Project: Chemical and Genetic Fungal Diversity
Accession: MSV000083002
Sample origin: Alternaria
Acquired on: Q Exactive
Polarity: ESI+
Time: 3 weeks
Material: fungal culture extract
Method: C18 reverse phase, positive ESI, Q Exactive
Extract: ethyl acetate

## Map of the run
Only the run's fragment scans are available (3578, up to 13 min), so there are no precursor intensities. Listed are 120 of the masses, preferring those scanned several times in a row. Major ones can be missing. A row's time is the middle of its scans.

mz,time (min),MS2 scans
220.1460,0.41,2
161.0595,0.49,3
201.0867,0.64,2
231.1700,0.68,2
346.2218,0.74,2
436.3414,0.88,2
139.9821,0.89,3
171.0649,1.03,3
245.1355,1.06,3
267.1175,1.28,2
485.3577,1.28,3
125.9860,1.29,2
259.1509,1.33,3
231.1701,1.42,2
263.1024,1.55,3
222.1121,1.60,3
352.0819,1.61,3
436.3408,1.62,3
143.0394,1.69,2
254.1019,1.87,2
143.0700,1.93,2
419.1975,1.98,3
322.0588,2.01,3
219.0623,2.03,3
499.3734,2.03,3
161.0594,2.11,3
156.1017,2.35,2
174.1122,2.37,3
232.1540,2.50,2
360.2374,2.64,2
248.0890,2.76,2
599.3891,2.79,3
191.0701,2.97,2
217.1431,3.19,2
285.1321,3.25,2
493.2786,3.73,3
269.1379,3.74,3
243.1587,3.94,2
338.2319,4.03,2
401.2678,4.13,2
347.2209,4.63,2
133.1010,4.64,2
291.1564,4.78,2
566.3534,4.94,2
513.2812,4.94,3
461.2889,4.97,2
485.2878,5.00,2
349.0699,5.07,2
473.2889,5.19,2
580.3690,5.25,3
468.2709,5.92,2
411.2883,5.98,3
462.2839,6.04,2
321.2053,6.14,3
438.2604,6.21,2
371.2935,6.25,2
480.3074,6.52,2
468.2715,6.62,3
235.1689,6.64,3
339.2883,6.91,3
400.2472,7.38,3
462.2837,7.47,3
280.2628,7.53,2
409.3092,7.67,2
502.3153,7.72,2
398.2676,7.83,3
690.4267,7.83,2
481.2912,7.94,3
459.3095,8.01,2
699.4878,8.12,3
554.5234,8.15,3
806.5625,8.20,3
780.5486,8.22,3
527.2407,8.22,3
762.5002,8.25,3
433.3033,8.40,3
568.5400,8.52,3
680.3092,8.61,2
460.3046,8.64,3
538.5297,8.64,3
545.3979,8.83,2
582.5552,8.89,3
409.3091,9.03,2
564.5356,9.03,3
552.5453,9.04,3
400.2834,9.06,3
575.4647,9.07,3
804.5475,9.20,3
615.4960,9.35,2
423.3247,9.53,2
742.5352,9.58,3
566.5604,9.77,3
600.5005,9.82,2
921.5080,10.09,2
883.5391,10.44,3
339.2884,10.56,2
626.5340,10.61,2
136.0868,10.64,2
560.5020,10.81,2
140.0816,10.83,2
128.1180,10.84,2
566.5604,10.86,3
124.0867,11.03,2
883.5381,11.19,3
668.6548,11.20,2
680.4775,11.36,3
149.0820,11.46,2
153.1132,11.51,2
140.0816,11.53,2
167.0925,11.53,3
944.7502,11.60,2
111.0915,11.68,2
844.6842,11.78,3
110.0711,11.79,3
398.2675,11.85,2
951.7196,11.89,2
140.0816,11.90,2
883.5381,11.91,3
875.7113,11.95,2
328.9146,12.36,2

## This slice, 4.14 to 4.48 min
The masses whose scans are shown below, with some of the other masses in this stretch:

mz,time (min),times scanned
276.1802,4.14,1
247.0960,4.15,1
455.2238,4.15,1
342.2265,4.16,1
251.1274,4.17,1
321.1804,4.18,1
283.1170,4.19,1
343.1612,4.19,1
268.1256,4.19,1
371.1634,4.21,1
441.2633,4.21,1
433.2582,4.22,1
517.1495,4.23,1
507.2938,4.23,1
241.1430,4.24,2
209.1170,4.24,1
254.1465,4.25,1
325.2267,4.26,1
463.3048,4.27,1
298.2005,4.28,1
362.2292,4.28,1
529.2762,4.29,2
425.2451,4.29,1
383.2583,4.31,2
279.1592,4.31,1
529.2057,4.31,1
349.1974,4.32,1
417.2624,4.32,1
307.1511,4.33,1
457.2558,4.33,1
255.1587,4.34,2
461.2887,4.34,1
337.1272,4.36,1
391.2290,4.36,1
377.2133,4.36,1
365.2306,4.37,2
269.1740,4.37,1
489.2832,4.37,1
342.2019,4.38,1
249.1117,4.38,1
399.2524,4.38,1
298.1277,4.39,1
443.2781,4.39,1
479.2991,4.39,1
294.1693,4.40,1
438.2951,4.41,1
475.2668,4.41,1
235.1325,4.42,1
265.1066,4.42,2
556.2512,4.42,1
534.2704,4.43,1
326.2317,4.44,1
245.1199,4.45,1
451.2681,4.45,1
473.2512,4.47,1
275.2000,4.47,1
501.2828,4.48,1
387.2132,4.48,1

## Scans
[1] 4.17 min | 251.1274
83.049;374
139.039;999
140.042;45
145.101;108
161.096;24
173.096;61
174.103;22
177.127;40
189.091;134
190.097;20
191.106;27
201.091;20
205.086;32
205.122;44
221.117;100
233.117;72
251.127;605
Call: Likely formula C14H18O4 ([M+H]+, ion C14H19O4+). Likely class: Pyrans.
Peak assignments: 83.049 = C5H7O+; 139.039 = C7H7O3+; 145.101 = C11H13+; 173.096 = C12H13O+ (C2H6O3 lost); 189.091 = C12H13O2+ (C2H6O2 lost); 205.122 = C13H17O2+ (CH2O2 lost); 221.117 = C13H17O3+ (CH2O lost); 233.117 = C14H17O3+ (H2O lost); 251.127 = C14H19O4+ (precursor)

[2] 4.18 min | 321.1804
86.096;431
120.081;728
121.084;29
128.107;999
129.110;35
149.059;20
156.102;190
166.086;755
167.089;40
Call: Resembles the [M+H]+ spectrum of Valylphenylalanine (CC(C)C(N)C(=O)NC(Cc1ccccc1)C(=O)O, m/z 265.1547); the precursor differs by +C3H4O. Formula C17H24N2O4, [M+H]+. Treat the relationship as a lead only.
Peak assignments: 120.081 = C8H10N+; 128.107 = C7H14NO+; 149.059 = C9H9O2+; 166.086 = C9H12NO2+

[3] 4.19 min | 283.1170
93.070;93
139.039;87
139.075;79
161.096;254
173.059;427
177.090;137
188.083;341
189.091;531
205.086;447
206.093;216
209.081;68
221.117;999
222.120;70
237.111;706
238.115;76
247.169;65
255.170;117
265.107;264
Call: Likely formula C14H18O6 ([M+H]+, ion C14H19O6+).
Peak assignments: 93.070 = C7H9+; 139.039 = C7H7O3+; 139.075 = C8H11O2+; 161.096 = C11H13O+; 173.059 = C11H9O2+; 177.090 = C11H13O2+; 188.083 = C12H12O2+•; 189.091 = C12H13O2+ (C2H6O4 lost); 205.086 = C12H13O3+ (C2H6O3 lost); 206.093 = C12H14O3+•; 209.081 = C11H13O4+ (C3H6O2 lost); 221.117 = C13H17O3+ (CH2O3 lost); 237.111 = C13H17O4+ (CH2O2 lost); 265.107 = C14H17O5+ (H2O lost)

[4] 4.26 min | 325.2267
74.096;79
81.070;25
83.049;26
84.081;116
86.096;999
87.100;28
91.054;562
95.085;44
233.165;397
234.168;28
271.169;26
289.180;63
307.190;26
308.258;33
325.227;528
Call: Denatonium, C21H29N2O, [M]+, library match (level 2). SMILES Cc1cccc(C)c1NC(=O)C[N+](CC)(CC)Cc1ccccc1 Isomers are not excluded.
Peak assignments: 84.081 = C5H10N+; 86.096 = C5H12N+; 91.054 = C7H7+ benzyl/tropylium; 233.165 = C14H21N2O+ (C7H8 lost); 325.227 = C21H29N2O+ (precursor)

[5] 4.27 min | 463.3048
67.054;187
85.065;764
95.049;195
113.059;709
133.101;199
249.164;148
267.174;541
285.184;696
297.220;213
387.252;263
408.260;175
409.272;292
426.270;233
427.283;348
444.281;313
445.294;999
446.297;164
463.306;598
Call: Composition C27H43O6+; not identified further. Likely class: Steroids and steroid derivatives.
Peak assignments: 67.054 = C5H7+; 85.065 = C5H9O+; 95.049 = C6H7O+; 113.059 = C6H9O2+; 133.101 = C10H13+; 249.164 = C19H21+; 285.184 = C19H25O2+; 297.220 = C21H29O+; 387.252 = C24H35O4+ (C3H8O2 lost); 409.272 = C27H37O3+ (3 H2O lost); 427.283 = C27H39O4+ (2 H2O lost); 445.294 = C27H41O5+ (H2O lost); 463.306 = C27H43O6+ (precursor)

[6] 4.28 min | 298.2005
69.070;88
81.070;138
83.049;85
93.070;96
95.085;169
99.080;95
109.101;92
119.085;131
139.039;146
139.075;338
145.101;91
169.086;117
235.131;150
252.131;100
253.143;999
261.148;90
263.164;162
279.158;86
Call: Likely formula C16H24O4 ([M+NH4]+, ion C16H28NO4+).
Peak assignments: 69.070 = C5H9+; 81.070 = C6H9+; 83.049 = C5H7O+; 93.070 = C7H9+; 95.085 = C7H11+; 99.080 = C6H11O+; 109.101 = C8H13+; 119.085 = C9H11+; 139.039 = C7H7O3+; 139.075 = C8H11O2+; 145.101 = C11H13+; 169.086 = C9H13O3+; 253.143 = C14H21O4+ (C2H7N lost); 263.164 = C16H23O3+ (H2O + NH3 lost)

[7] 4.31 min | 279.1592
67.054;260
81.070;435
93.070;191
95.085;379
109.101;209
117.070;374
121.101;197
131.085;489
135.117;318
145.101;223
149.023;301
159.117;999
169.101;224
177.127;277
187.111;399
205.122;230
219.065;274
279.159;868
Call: Composition C16H23O4+; not identified further.
Peak assignments: 67.054 = C5H7+; 81.070 = C6H9+; 93.070 = C7H9+; 95.085 = C7H11+; 109.101 = C8H13+; 117.070 = C9H9+; 131.085 = C10H11+; 135.117 = C10H15+; 145.101 = C11H13+; 149.023 = C8H5O3+; 159.117 = C12H15+; 169.101 = C13H13+; 177.127 = C12H17O+; 187.111 = C13H15O+ (C3H8O3 lost); 205.122 = C13H17O2+ (C3H6O2 lost); 279.159 = C16H23O4+ (precursor)

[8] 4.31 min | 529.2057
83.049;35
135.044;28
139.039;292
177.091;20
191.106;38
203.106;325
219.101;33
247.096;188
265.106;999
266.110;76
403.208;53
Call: Composition C28H33O10+; not identified further.
Peak assignments: 139.039 = C7H7O3+; 203.106 = C13H15O2+; 247.096 = C14H15O4+; 265.106 = C14H17O5+

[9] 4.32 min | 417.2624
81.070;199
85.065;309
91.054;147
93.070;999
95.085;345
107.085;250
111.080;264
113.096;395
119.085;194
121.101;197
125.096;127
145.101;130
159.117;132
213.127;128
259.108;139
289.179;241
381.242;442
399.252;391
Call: Composition C25H37O5+; not identified further.
Peak assignments: 81.070 = C6H9+; 85.065 = C5H9O+; 91.054 = C7H7+; 93.070 = C7H9+; 95.085 = C7H11+; 107.085 = C8H11+; 111.080 = C7H11O+; 113.096 = C7H13O+; 119.085 = C9H11+; 125.096 = C8H13O+; 145.101 = C11H13+; 159.117 = C12H15+; 213.127 = C15H17O+; 289.179 = C18H25O3+; 381.242 = C25H33O3+ (2 H2O lost); 399.252 = C25H35O4+ (H2O lost)

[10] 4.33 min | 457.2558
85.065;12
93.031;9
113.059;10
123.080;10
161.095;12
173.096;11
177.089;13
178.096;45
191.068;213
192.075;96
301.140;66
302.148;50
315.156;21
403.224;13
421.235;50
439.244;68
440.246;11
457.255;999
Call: Likely formula C25H38O6 ([M+Na]+, ion C25H38NaO6+).
Peak assignments: 85.065 = C5H9O+; 93.031 = C4H6NaO+; 113.059 = C6H9O2+; 123.080 = C8H11O+; 161.095 = C11H13O+; 173.096 = C12H13O+; 177.089 = C9H14NaO2+; 191.068 = C9H12NaO3+; 301.140 = C16H22NaO4+; 302.148 = C16H23NaO4+•; 315.156 = C17H24NaO4+; 439.244 = C25H36NaO5+ (H2O lost); 457.255 = C25H38NaO6+ (precursor)

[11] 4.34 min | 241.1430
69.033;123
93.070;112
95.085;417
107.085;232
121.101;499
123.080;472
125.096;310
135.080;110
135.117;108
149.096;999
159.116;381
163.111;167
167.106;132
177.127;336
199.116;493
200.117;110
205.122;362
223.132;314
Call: Likely formula C13H20O4 ([M+H]+, ion C13H21O4+).
Peak assignments: 69.033 = C4H5O+; 93.070 = C7H9+; 95.085 = C7H11+; 107.085 = C8H11+; 123.080 = C8H11O+; 125.096 = C8H13O+; 135.080 = C9H11O+; 135.117 = C10H15+; 149.096 = C10H13O+ (C3H8O3 lost); 159.116 = C12H15+; 163.111 = C11H15O+ (C2H6O3 lost); 167.106 = C10H15O2+ (C3H6O2 lost); 177.127 = C12H17O+ (CH2O2 + H2O lost); 205.122 = C13H17O2+ (2 H2O lost); 223.132 = C13H19O3+ (H2O lost)

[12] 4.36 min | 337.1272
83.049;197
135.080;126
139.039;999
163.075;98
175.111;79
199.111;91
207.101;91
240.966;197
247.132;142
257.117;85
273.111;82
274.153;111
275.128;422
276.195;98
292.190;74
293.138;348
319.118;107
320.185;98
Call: Likely formula C17H20O7 ([M+H]+, ion C17H21O7+).
Peak assignments: 83.049 = C5H7O+; 135.080 = C9H11O+; 139.039 = C7H7O3+; 163.075 = C10H11O2+; 175.111 = C12H15O+; 199.111 = C14H15O+; 207.101 = C12H15O3+; 247.132 = C15H19O3+ (C2H2O4 lost); 257.117 = C16H17O3+ (CH4O4 lost); 273.111 = C16H17O4+ (CH2O2 + H2O lost); 275.128 = C16H19O4+ (CH2O3 lost); 293.138 = C16H21O5+ (CO2 lost); 319.118 = C17H19O6+ (H2O lost)

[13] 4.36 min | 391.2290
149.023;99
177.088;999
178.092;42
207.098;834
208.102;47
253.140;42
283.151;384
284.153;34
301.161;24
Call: Putatively Hexa(methoxymethyl)melamine (C15H30N6O6, [M+H]+): COCN(COC)c1nc(N(COC)COC)nc(N(COC)COC)n1.
Peak assignments: 177.088 = C7H9N6+; 207.098 = C8H11N6O+; 301.161 = C11H21N6O4+ (C4H10O2 lost)

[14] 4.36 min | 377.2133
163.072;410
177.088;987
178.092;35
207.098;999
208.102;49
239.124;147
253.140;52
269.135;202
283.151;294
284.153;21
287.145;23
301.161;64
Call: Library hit: COCN(COC)c1nc(N(CO)COC)nc(N(COC)COC)n1; C14H28N6O6; [M+H]+.
Peak assignments: 163.072 = C6H7N6+; 177.088 = C7H9N6+; 207.098 = C8H11N6O+; 283.151 = C11H19N6O3+; 287.145 = C10H19N6O4+ (C4H10O2 lost); 301.161 = C11H21N6O4+ (C3H8O2 lost)

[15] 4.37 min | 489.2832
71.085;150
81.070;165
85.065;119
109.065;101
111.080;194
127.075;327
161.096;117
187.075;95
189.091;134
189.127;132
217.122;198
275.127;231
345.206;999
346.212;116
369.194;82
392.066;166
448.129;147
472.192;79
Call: Ion formula probably C28H41O7+.
Peak assignments: 71.085 = C5H11+; 81.070 = C6H9+; 85.065 = C5H9O+; 109.065 = C7H9O+; 111.080 = C7H11O+; 127.075 = C7H11O2+; 161.096 = C11H13O+; 187.075 = C12H11O2+; 189.091 = C12H13O2+; 189.127 = C13H17O+; 217.122 = C14H17O2+; 275.127 = C16H19O4+; 345.206 = C21H29O4+; 346.212 = C21H30O4+•

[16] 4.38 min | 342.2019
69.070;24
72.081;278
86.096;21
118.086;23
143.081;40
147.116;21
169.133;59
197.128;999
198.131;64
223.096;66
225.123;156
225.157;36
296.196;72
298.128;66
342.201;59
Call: Likely formula C16H27N3O5 ([M+H]+, ion C16H28N3O5+).
Peak assignments: 72.081 = C4H10N+; 143.081 = C6H11N2O2+; 169.133 = C9H17N2O+; 197.128 = C10H17N2O2+; 223.096 = C12H15O4+; 225.123 = C11H17N2O3+; 296.196 = C15H26N3O3+ (CH2O2 lost); 342.201 = C16H28N3O5+ (precursor)

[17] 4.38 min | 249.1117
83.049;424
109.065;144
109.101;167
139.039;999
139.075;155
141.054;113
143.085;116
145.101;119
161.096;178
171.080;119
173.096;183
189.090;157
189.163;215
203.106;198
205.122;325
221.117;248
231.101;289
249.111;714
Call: Composition C14H17O4+; not identified further.
Peak assignments: 83.049 = C5H7O+; 109.065 = C7H9O+; 109.101 = C8H13+; 139.039 = C7H7O3+; 139.075 = C8H11O2+; 141.054 = C7H9O3+; 143.085 = C11H11+; 145.101 = C11H13+; 161.096 = C11H13O+ (C3H4O3 lost); 171.080 = C12H11O+ (C2H6O3 lost); 173.096 = C12H13O+ (C2H4O3 lost); 189.090 = C12H13O2+ (C2H4O2 lost); 203.106 = C13H15O2+ (CH2O2 lost); 205.122 = C13H17O2+ (CO2 lost); 221.117 = C13H17O3+ (CO lost); 231.101 = C14H15O3+ (H2O lost); 249.111 = C14H17O4+ (precursor)

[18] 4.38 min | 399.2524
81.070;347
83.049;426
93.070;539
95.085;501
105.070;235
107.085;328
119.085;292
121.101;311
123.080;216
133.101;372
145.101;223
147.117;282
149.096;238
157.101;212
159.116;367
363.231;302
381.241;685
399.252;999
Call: Composition C25H35O4+; not identified further.
Peak assignments: 81.070 = C6H9+; 83.049 = C5H7O+; 93.070 = C7H9+; 95.085 = C7H11+; 105.070 = C8H9+; 107.085 = C8H11+; 119.085 = C9H11+; 123.080 = C8H11O+; 133.101 = C10H13+; 145.101 = C11H13+; 147.117 = C11H15+; 149.096 = C10H13O+; 157.101 = C12H13+; 159.116 = C12H15+; 363.231 = C25H31O2+ (2 H2O lost); 381.241 = C25H33O3+ (H2O lost); 399.252 = C25H35O4+ (precursor)

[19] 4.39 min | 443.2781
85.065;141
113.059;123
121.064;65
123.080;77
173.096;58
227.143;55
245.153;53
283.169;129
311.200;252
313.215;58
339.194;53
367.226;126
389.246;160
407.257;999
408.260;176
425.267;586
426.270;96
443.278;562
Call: Composition C27H39O5+; not identified further.
Peak assignments: 85.065 = C5H9O+; 113.059 = C6H9O2+; 121.064 = C8H9O+; 123.080 = C8H11O+; 173.096 = C12H13O+; 227.143 = C16H19O+; 245.153 = C16H21O2+; 283.169 = C19H23O2+; 311.200 = C21H27O2+; 313.215 = C21H29O2+; 339.194 = C22H27O3+; 367.226 = C24H31O3+ (C3H8O2 lost); 389.246 = C27H33O2+ (3 H2O lost); 407.257 = C27H35O3+ (2 H2O lost); 425.267 = C27H37O4+ (H2O lost); 443.278 = C27H39O5+ (precursor)

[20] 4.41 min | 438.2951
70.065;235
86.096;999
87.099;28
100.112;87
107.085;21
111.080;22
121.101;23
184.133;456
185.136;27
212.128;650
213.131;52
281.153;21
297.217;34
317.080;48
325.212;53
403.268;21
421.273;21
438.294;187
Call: Likely formula C23H39N3O5 ([M+H]+, ion C23H40N3O5+).
Peak assignments: 70.065 = C4H8N+; 86.096 = C5H12N+; 100.112 = C6H14N+; 184.133 = C10H18NO2+; 212.128 = C11H18NO3+; 325.212 = C17H29N2O4+; 438.294 = C23H40N3O5+ (precursor)

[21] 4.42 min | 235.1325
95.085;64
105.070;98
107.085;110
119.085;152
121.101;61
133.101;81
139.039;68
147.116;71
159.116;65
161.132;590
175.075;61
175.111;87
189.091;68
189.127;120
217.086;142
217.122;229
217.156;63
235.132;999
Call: Composition C14H19O3+; not identified further.
Peak assignments: 95.085 = C7H11+; 105.070 = C8H9+; 107.085 = C8H11+; 119.085 = C9H11+; 133.101 = C10H13+; 139.039 = C7H7O3+ (C7H12 lost); 147.116 = C11H15+ (C3H4O3 lost); 159.116 = C12H15+ (C2H4O3 lost); 161.132 = C12H17+ (C2H2O3 lost); 175.075 = C11H11O2+ (C3H8O lost); 175.111 = C12H15O+ (C2H4O2 lost); 189.091 = C12H13O2+ (C2H6O lost); 189.127 = C13H17O+ (CH2O2 lost); 217.122 = C14H17O2+ (H2O lost); 235.132 = C14H19O3+ (precursor)

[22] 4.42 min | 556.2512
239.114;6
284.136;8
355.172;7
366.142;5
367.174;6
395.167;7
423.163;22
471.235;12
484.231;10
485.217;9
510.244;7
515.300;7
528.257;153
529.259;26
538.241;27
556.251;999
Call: Likely formula C29H35N5O5 ([M+Na]+, ion C29H35N5NaO5+). Likely class: Carboxylic acids and derivatives.
Peak assignments: 284.136 = C14H19N3NaO2+; 367.174 = C18H24N4NaO3+; 423.163 = C20H24N4NaO5+; 471.235 = C26H32N4NaO3+ (C3H3NO2 lost); 484.231 = C26H31N5NaO3+ (C3H4O2 lost); 528.257 = C28H35N5NaO4+ (CO lost); 538.241 = C29H33N5NaO4+ (H2O lost); 556.251 = C29H35N5NaO5+ (precursor)

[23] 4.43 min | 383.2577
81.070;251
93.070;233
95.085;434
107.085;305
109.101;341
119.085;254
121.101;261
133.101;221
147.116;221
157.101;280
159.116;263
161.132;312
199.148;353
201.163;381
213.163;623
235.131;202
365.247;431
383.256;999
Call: Ion formula probably C25H35O3+.
Peak assignments: 81.070 = C6H9+; 93.070 = C7H9+; 95.085 = C7H11+; 107.085 = C8H11+; 109.101 = C8H13+; 119.085 = C9H11+; 133.101 = C10H13+; 147.116 = C11H15+; 157.101 = C12H13+; 159.116 = C12H15+; 161.132 = C12H17+; 199.148 = C15H19+; 201.163 = C15H21+; 213.163 = C16H21+; 365.247 = C25H33O2+ (H2O lost); 383.256 = C25H35O3+ (precursor)

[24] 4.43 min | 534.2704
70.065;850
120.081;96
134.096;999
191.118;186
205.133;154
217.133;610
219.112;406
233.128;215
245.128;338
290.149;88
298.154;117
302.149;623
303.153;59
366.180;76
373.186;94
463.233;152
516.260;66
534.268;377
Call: Appears at about the same time as scan 22, and the two masses fit one molecule, C29H35N5O5, as [M+Na]+ there and [M+H]+ here. The ion is then C29H36N5O5+.
Possible structures for C29H35N5O5 [M+H]+ (probability): CC1NC(=O)C(Cc2ccccc2)N(C)C(=O)CNC(=O)C(Cc2ccccc2)NC(=O)C2CCCN2C1=O (in silico), p=0.20; none of these, p=0.80
Peak assignments: 70.065 = C4H8N+; 120.081 = C8H10N+; 134.096 = C9H12N+; 191.118 = C11H15N2O+; 205.133 = C12H17N2O+; 217.133 = C13H17N2O+; 219.112 = C12H15N2O2+; 233.128 = C13H17N2O2+; 245.128 = C14H17N2O2+; 290.149 = C15H20N3O3+; 298.154 = C17H20N3O2+; 302.149 = C16H20N3O3+; 366.180 = C21H24N3O3+; 373.186 = C19H25N4O4+; 463.233 = C26H31N4O4+ (C3H5NO lost); 516.260 = C29H34N5O4+ (H2O lost); 534.268 = C29H36N5O5+ (precursor)

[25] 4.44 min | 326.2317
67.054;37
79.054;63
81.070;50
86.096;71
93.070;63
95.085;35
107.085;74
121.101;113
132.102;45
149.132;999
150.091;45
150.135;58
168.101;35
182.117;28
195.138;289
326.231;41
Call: Composition C18H32NO4+; not identified further.
Peak assignments: 79.054 = C6H7+; 81.070 = C6H9+; 86.096 = C5H12N+; 93.070 = C7H9+; 107.085 = C8H11+; 132.102 = C6H14NO2+; 149.132 = C11H17+; 150.091 = C9H12NO+; 195.138 = C12H19O2+; 326.231 = C18H32NO4+ (precursor)

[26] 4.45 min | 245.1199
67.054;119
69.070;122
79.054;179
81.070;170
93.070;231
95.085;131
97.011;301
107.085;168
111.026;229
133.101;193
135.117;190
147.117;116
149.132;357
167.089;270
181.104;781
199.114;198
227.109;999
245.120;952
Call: Composition C12H21O3S+; not identified further.
Peak assignments: 67.054 = C5H7+; 69.070 = C5H9+; 79.054 = C6H7+; 81.070 = C6H9+; 93.070 = C7H9+; 95.085 = C7H11+; 97.011 = C5H5S+; 107.085 = C8H11+; 111.026 = C6H7S+; 133.101 = C10H13+; 135.117 = C10H15+; 147.117 = C11H15+; 149.132 = C11H17+ (CH4O3S lost); 167.089 = C10H15S+ (C2H6O3 lost); 181.104 = C11H17S+ (CH2O2 + H2O lost); 199.114 = C11H19OS+ (CH2O2 lost); 227.109 = C12H19O2S+ (H2O lost); 245.120 = C12H21O3S+ (precursor)

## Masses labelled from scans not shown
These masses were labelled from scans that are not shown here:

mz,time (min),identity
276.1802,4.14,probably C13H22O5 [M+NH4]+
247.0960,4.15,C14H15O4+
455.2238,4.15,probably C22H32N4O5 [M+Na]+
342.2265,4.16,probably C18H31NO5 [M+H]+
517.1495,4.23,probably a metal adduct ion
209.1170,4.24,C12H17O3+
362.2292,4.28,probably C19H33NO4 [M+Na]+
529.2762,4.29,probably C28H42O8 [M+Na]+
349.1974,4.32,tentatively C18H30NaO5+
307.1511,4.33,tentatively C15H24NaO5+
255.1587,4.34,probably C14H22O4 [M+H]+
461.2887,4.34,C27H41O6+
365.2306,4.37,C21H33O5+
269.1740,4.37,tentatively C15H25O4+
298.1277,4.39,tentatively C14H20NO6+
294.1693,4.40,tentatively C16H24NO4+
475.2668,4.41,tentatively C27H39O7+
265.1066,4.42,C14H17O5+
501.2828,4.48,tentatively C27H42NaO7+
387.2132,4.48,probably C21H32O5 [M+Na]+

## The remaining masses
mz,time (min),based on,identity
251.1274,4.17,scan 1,probably C14H18O4 [M+H]+
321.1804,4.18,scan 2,probably C17H24N2O4 [M+H]+
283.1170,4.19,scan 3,probably C14H18O6 [M+H]+
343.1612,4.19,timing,probably [M+Na]+ of the molecule that gives 321.1804 (C17H24N2O4)
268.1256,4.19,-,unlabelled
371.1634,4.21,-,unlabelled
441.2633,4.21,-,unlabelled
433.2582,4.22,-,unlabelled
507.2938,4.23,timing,probably [M+H]+ of the molecule that gives 529.2762 (C28H42O8)
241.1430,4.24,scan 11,probably C13H20O4 [M+H]+
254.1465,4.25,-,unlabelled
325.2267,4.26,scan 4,"putatively Denatonium, C21H29N2O [M]+, usually a lab contaminant"
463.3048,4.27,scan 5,C27H43O6+
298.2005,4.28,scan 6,probably C16H24O4 [M+NH4]+
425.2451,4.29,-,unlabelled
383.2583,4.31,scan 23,tentatively C25H35O3+
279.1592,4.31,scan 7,C16H23O4+
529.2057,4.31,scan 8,C28H33O10+
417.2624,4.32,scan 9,C25H37O5+
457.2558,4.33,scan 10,probably C25H38O6 [M+Na]+
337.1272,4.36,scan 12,probably C17H20O7 [M+H]+
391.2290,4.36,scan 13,"putatively Hexa(methoxymethyl)melamine, C15H30N6O6 [M+H]+, usually a lab contaminant"
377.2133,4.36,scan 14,"putatively COCN(CO)c1nc(N(COC)COC)nc(N(COC)COC)n1, C14H28N6O6 [M+H]+, usually a lab contaminant"
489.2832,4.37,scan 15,tentatively C28H41O7+
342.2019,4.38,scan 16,probably C16H27N3O5 [M+H]+
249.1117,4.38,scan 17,C14H17O4+
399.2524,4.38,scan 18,C25H35O4+
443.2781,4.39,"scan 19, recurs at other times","C27H39O5+ (perhaps background, or a peak's tail)"
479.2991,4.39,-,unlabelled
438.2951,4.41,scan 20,probably C23H39N3O5 [M+H]+
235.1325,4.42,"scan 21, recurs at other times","C14H19O3+ (perhaps background, or a peak's tail)"
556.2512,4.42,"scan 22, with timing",probably [M+Na]+ of the molecule that gives 534.2704 (C29H35N5O5)
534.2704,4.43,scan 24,probably C29H35N5O5 [M+H]+
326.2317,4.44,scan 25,C18H32NO4+
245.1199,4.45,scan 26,C12H21O3S+
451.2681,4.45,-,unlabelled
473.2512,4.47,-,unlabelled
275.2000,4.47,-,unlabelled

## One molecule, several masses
- At 4.18 min, 2 masses probably come from one molecule, C17H24N2O4: 321.1804 [M+H]+ and 343.1612 [M+Na]+.
- At 4.29 min, 2 masses probably come from one molecule, C28H42O8: 529.2762 [M+Na]+ and 507.2938 [M+H]+.
- At 4.43 min, 2 masses probably come from one molecule, C29H35N5O5: 534.2704 [M+H]+ and 556.2512 [M+Na]+.